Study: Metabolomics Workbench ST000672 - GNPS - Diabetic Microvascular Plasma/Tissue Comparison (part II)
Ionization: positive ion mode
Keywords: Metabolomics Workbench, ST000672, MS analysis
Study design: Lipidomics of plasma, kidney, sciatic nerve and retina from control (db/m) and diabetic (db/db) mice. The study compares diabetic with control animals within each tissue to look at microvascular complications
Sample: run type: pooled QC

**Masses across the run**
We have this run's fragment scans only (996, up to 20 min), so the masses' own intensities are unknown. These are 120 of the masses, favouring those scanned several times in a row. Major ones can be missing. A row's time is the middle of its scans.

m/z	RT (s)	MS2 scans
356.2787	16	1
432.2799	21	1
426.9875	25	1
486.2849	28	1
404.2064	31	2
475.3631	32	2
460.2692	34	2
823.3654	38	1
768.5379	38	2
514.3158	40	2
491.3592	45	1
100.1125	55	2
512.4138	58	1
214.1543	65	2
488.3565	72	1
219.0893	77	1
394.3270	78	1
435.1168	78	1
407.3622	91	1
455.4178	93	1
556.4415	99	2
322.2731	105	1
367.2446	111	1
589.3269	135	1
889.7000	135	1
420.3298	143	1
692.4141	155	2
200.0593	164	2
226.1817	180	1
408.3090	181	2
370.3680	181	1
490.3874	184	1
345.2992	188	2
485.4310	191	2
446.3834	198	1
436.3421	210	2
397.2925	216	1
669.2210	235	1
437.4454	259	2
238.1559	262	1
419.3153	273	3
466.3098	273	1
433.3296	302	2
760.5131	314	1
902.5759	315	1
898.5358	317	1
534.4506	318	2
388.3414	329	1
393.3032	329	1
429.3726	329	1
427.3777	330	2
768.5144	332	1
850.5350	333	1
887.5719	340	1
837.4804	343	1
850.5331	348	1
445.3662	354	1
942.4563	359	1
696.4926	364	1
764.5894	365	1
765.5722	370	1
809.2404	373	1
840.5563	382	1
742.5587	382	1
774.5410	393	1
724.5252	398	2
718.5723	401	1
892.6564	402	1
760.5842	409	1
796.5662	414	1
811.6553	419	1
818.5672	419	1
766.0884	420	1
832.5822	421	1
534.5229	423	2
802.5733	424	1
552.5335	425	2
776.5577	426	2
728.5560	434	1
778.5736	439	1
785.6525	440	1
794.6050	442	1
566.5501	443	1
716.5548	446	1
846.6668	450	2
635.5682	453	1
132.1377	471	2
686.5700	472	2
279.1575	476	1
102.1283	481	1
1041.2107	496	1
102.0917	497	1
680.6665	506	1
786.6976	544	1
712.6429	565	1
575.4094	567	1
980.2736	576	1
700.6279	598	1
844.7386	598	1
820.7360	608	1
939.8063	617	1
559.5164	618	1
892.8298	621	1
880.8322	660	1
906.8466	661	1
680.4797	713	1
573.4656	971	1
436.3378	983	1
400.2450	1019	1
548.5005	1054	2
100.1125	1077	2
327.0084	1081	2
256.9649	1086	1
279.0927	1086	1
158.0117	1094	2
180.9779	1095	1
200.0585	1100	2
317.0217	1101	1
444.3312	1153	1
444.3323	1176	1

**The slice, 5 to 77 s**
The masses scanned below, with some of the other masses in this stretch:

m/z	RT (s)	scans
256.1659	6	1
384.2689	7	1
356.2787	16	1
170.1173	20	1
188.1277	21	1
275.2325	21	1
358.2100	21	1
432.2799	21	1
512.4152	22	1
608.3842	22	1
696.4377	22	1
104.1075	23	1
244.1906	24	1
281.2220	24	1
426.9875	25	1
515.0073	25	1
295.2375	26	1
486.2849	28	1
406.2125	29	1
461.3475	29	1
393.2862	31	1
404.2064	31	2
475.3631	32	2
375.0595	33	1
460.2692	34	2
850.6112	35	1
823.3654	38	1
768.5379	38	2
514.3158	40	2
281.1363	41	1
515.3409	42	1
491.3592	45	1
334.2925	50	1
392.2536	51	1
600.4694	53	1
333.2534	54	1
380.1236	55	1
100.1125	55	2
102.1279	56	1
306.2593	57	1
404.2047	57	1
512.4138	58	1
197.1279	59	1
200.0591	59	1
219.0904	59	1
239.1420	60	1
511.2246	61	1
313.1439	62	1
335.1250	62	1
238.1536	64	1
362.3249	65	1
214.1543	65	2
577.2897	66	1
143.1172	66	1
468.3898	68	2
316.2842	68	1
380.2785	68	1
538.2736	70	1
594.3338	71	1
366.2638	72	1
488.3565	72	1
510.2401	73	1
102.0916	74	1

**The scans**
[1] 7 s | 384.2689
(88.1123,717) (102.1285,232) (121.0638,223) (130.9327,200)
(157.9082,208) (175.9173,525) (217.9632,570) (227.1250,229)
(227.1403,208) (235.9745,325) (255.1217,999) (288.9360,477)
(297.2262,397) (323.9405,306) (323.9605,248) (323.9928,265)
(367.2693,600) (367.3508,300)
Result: Low-mass fragments fit 102.1285 C6H16N+, 88.1123 C5H14N+.

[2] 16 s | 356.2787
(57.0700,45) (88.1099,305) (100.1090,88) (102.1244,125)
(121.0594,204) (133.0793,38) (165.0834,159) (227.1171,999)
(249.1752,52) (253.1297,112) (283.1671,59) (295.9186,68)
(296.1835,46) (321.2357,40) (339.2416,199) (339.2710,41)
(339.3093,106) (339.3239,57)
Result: Tentative composition C20H38NO4+. This scan alone may not settle the call.

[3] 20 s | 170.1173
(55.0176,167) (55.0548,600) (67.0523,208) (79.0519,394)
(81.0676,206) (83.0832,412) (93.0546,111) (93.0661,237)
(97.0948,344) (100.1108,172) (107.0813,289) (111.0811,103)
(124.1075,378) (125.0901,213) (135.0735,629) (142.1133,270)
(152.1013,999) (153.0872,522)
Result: Low-mass fragments fit 111.0811 C7H11O+, 55.0548 C4H7+, 55.0176 C3H3O+.

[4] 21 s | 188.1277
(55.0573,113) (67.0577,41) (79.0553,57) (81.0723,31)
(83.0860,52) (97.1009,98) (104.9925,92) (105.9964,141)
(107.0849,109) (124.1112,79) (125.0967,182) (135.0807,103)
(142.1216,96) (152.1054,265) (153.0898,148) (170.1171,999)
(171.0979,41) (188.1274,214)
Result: Tentatively 9-amino-9-oxononanoic acid, NC(=O)CCCCCCCC(=O)O (C9H17NO3, [M+H]+). Confidence 0.51. Likely class: Fatty Acyls.
Peaks:
  188.1274 C9H18NO3+ (precursor)
  170.1171 C9H16NO2+
  153.0898 C9H13O2+
  142.1216 C8H16NO+
  135.0807 C9H11O+
  125.0967 C8H13O+
  124.1112 C8H14N+
  107.0849 C8H11+
  97.1009 C7H13+
  83.0860 C6H11+
  79.0553 C6H7+
Structure candidates for C9H17NO3 [M+H]+, most likely first:
  9-amino-9-oxononanoic acid, NC(=O)CCCCCCCC(=O)O: 51%
  8-amino-7-oxononanoic acid, CC(N)C(=O)CCCCCC(=O)O: 7%
  8-amino-2-methyl-8-oxooctanoic acid, CC(CCCCCC(N)=O)C(=O)O: 5%
  other: 37%

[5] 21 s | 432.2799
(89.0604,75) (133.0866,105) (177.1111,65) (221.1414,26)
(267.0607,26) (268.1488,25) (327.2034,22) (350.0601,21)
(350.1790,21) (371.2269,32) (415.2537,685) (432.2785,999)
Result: Likely Nonaethylene glycol, OCCOCCOCCOCCOCCOCCOCCOCCOCCO (C18H38O10, [M+NH4]+). Confidence 0.84. Likely class: Organooxygen compounds.
Peaks:
  432.2785 C18H42NO10+ (precursor)
  415.2537 C18H39O10+
  371.2269 C16H35O9+ (piece *OCCOCCOCCOCCOCCOCCOCCOCCO)
  177.1111 C8H17O4+ (piece *CCOCCOCCOCCO)
  133.0866 C6H13O3+ (piece *CCOCCOCCO)
  89.0604 C4H9O2+ (piece *CCOCCO)
Structure candidates for C18H38O10 [M+NH4]+, most likely first:
  Nonaethylene glycol, OCCOCCOCCOCCOCCOCCOCCOCCOCCO: 84%
  other: 16%

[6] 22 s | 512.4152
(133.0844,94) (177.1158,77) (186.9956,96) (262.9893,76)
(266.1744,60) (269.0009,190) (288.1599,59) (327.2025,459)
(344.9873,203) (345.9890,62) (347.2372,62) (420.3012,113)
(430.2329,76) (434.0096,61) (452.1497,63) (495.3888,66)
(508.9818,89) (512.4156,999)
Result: [M+NH4]+ of C26H54O8; a weak lead is Dodecylheptaglycol, CCCCCCCCCCCCOCCOCCOCCOCCOCCOCCOCCO or something close to it.

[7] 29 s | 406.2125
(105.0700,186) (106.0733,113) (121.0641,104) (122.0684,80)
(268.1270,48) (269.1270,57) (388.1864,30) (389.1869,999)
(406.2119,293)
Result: Tentative composition C22H30NO6+. The selected precursor is its M+2 isotope peak.

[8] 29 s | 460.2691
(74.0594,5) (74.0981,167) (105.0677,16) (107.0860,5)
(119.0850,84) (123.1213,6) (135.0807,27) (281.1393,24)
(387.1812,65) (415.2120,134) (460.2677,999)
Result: Precursor loses C2H7N to 415.2120. Low-mass fragments fit 119.0850 C9H11+.

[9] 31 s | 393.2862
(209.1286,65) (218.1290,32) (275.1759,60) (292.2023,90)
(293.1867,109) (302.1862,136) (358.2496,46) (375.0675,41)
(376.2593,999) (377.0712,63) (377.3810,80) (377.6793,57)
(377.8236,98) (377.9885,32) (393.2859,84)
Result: C21H37N4O3+; most likely C21H33N3O3 as [M+NH4]+. No structure assigned. Confidence 0.86. Likely class: Benzene and substituted derivatives.
Peaks:
  393.2859 C21H37N4O3+ (precursor)
  376.2593 C21H34N3O3+
  358.2496 C21H32N3O2+
  302.1862 C19H26O3+•
  293.1867 C16H25N2O3+
  292.2023 C16H26N3O2+
  275.1759 C16H23N2O2+
  209.1286 C11H17N2O2+
Structure candidates for C21H33N3O3 [M+NH4]+, most likely first:
  CC(C)(C)C(=O)Nc1cc(NC(=O)C(C)(C)C)cc(NC(=O)C(C)(C)C)c1: 53%
  N-[3,5-bis(2-methylbutanoylamino)phenyl]-2-methylbutanamide, CCC(C)C(=O)Nc1cc(NC(=O)C(C)CC)cc(NC(=O)C(C)CC)c1: 5%
  other: 42%

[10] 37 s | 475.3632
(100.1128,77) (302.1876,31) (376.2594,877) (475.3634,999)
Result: Low-mass fragments fit 100.1128 C6H14N+. Formula candidates: C27H47N4O3+ 0.17.

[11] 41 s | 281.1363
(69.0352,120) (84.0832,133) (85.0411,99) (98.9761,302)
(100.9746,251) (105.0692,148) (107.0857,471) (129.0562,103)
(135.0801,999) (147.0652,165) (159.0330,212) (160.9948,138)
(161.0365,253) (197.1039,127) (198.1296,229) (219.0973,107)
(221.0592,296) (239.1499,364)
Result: Tentative composition C15H21O5+. This scan alone may not settle the call.

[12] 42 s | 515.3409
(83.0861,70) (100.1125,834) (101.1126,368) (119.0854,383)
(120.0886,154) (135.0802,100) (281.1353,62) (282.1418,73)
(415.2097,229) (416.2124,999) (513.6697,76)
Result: Low-mass fragments fit 119.0854 C9H11+, 100.1125 C6H14N+, 83.0861 C6H11+.

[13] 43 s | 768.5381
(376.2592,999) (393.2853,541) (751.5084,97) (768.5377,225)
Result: C42H70N7O6+; most likely C21H33N3O3 as [2M+NH4]+. No structure assigned. Another ion of the same compound would help confirm this. Confidence 0.71.
Peaks:
  768.5377 C42H70N7O6+ (precursor)
  751.5084 C42H67N6O6+
  393.2853 C21H37N4O3+
  376.2592 C21H34N3O3+

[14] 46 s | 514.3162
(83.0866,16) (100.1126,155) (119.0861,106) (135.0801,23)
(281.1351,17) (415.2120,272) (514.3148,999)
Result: Formula candidates: C30H44NO6+ 0.70; C27H48NO6S+ 0.28. Assuming C30H44NO6+: assigned product ions: 415.2120 C24H31O6+, 135.0801 C9H11O+, 119.0861 C9H11+, 100.1126 C6H14N+, 83.0866 C6H11+.

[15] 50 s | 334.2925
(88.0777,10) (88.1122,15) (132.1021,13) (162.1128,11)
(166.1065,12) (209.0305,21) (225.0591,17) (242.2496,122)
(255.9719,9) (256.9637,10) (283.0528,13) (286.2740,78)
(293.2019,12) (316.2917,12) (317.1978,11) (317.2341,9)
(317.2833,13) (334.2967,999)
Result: Low-mass fragments fit 88.1122 C5H14N+. Formula candidates: C18H40NO4+ 0.19.

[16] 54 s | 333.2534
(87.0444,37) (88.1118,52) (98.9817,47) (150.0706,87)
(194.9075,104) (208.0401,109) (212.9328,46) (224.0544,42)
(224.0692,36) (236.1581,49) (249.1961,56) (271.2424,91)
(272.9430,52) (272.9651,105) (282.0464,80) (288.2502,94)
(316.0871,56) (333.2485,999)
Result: Low-mass fragments fit 88.1118 C5H14N+, 87.0444 C4H7O2+.

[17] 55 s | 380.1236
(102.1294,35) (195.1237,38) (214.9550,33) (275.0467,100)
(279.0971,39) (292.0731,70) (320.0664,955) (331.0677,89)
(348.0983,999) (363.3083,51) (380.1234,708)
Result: Tentatively COCCCn1c(=O)c2c(N)c3c(=O)c4ccccc4c(=O)c3c(N)c2c1=O (C20H17N3O5, [M+H]+). Confidence 0.59. Likely class: Isoquinolines and derivatives.
Peaks:
  380.1234 C20H18N3O5+ (precursor)
  348.0983 C19H14N3O4+
  320.0664 C17H10N3O4+
Structure candidates for C20H17N3O5 [M+H]+, most likely first:
  COCCCn1c(=O)c2c(N)c3c(=O)c4ccccc4c(=O)c3c(N)c2c1=O: 59%
  CCC(OC)n1c(=O)c2c(N)c3c(=O)c4ccccc4c(=O)c3c(N)c2c1=O: 5%
  COCCCNc1c2c(=O)[nH]c(=O)c2c(N)c2c(=O)c3ccccc3c(=O)c12: 4%
  other: 32%

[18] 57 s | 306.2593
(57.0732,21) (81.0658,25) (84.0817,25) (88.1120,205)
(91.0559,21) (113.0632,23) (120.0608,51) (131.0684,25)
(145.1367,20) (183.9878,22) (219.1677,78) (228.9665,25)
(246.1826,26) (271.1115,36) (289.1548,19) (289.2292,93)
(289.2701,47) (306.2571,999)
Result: Low-mass fragments fit 88.1120 C5H14N+, 84.0817 C5H10N+.

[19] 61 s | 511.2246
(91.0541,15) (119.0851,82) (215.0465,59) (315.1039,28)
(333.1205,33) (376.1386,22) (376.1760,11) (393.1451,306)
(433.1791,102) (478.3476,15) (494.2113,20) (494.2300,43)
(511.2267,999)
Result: Precursor loses C6H6 to 433.1791. Low-mass fragments fit 119.0851 C9H11+. Formula candidates: C28H35N2O5S+ 0.11.

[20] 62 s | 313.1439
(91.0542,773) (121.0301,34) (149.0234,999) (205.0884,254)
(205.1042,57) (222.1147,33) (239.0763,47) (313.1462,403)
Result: Likely Benzyl butyl phthalate, CCCCOC(=O)c1ccccc1C(=O)OCc1ccccc1 or a close isomer (C19H20O4, [M+H]+). Confidence 0.78. Likely class: Benzene and substituted derivatives. This scan alone may not settle the call.
Peaks:
  313.1462 C19H21O4+ (precursor)
  149.0234 C8H5O3+
  91.0542 C7H7+

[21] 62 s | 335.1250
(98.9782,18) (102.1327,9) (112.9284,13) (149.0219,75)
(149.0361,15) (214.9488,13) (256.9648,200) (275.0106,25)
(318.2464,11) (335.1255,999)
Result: Comes out with scan 20, and together they fit one molecule, C19H20O4, as [M+H]+ there and [M+Na]+ here. So this ion is probably C19H20NaO4+.

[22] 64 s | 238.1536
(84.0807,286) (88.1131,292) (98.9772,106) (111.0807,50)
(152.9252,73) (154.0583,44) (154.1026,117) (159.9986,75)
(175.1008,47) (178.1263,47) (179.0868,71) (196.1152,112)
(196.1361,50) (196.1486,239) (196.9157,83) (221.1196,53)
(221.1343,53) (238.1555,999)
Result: Low-mass fragments fit 88.1131 C5H14N+, 84.0807 C5H10N+.

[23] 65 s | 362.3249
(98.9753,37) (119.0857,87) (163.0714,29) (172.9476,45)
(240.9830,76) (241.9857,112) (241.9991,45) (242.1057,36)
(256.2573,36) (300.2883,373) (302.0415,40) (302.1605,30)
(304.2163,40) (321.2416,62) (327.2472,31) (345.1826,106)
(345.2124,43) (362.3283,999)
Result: Low-mass fragments fit 119.0857 C9H11+.

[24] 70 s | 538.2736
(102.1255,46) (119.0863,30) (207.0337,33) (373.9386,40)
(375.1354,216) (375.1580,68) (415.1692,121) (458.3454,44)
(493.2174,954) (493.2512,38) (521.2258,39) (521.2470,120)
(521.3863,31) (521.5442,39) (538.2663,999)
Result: Precursor loses NH3 to 521.2470, C2H7N to 493.2174. Formula candidates: C30H40N3O4S+ 0.17.

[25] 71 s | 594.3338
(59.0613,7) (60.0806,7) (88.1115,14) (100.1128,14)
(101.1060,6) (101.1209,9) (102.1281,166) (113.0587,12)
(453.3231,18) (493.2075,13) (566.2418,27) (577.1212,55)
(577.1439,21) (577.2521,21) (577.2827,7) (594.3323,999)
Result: Low-mass fragments fit 102.1281 C6H16N+, 100.1128 C6H14N+, 88.1115 C5H14N+.

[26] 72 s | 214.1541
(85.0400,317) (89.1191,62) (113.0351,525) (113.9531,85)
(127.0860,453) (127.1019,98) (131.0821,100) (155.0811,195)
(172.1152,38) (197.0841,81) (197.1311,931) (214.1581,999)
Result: Precursor loses C3H9N to 155.0811. Low-mass fragments fit 85.0400 C3H5N2O+.

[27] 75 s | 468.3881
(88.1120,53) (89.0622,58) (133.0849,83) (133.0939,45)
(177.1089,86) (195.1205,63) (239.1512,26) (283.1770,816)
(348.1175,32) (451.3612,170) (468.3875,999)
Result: [M+NH4]+ of C24H50O7; a weak lead is Hexaethylene glycol monododecyl ether, CCCCCCCCCCCCOCCOCCOCCOCCOCCOCCO or something close to it. Confidence 0.51. Likely class: Organooxygen compounds.
Peaks:
  468.3875 C24H54NO7+ (precursor)
  451.3612 C24H51O7+
  283.1770 C12H27O7+
Structure candidates for C24H50O7 [M+NH4]+, most likely first:
  Hexaethylene glycol monododecyl ether, CCCCCCCCCCCCOCCOCCOCCOCCOCCOCCO: 27%
  CCCCCCCCCCC(C)OCCOCCOCCOCCOCCOCCO (in silico): 4%
  CCCCCCCC(CCCC)OCCOCCOCCOCCOCCOCCO: 3%
  other: 66%

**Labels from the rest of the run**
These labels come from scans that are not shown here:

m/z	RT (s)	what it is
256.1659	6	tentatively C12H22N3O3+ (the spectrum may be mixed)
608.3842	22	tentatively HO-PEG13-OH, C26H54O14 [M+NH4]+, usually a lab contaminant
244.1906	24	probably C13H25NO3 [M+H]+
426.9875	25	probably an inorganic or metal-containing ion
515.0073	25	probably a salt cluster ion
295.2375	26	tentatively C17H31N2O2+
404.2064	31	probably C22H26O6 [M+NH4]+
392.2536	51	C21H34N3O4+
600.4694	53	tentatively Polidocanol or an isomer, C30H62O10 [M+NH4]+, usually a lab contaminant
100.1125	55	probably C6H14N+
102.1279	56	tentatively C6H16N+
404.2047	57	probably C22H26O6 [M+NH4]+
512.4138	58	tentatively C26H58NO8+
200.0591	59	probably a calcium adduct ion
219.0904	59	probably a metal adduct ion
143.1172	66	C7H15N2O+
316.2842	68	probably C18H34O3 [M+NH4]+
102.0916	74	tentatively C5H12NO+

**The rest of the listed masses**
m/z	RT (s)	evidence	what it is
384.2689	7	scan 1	unknown
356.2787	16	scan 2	tentatively C20H38NO4+
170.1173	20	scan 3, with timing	probably [M+H-H2O]+ of the molecule that gives 188.1277 (tentatively 9-amino-9-oxononanoic acid)
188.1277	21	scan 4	tentatively 9-amino-9-oxononanoic acid, C9H17NO3 [M+H]+
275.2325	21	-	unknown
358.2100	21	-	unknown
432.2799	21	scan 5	likely Nonaethylene glycol, C18H38O10 [M+NH4]+, usually a lab contaminant
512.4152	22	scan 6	tentatively Dodecylheptaglycol or an isomer, C26H54O8 [M+NH4]+, usually a lab contaminant
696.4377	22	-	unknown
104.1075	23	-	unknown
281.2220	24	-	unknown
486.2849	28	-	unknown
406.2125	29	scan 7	perhaps an isotope peak of C22H30NO6+
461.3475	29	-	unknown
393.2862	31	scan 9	probably C21H33N3O3 [M+NH4]+
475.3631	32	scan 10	unknown
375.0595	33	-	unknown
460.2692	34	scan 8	unknown
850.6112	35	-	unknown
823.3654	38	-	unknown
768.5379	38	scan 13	probably C21H33N3O3 [2M+NH4]+
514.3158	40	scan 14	unknown
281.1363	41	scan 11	tentatively C15H21O5+
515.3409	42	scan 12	unknown
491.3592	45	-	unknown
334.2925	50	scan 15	unknown
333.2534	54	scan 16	unknown
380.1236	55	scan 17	tentatively COCCCn1c(=O)c2c(N)c3c(=O)c4ccccc4c(=O)c3c(N)c2c1=O, C20H17N3O5 [M+H]+
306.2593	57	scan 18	unknown
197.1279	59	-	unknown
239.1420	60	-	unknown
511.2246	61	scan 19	unknown
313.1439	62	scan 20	likely Benzyl butyl phthalate or an isomer, C19H20O4 [M+H]+, usually a lab contaminant
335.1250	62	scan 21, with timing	probably [M+Na]+ of the molecule that gives 313.1439 (likely Benzyl butyl phthalate or an isomer), usually a lab contaminant
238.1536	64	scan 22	unknown
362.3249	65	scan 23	unknown
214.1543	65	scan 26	unknown
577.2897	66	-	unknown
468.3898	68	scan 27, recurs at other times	tentatively Hexaethylene glycol monododecyl ether or an isomer, C24H50O7 [M+NH4]+, usually a lab contaminant (perhaps background, or a peak's tail)
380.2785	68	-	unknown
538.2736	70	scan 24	unknown
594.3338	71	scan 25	unknown
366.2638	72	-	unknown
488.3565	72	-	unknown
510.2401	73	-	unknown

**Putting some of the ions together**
- At 21 s, 2 masses probably come from one molecule, tentatively 9-amino-9-oxononanoic acid (C9H17NO3): 188.1277 [M+H]+ and 170.1173 [M+H-H2O]+.
- At 62 s, 2 masses probably come from one molecule, likely Benzyl butyl phthalate or an isomer (C19H20O4), usually a lab contaminant: 313.1439 [M+H]+ and 335.1250 [M+Na]+.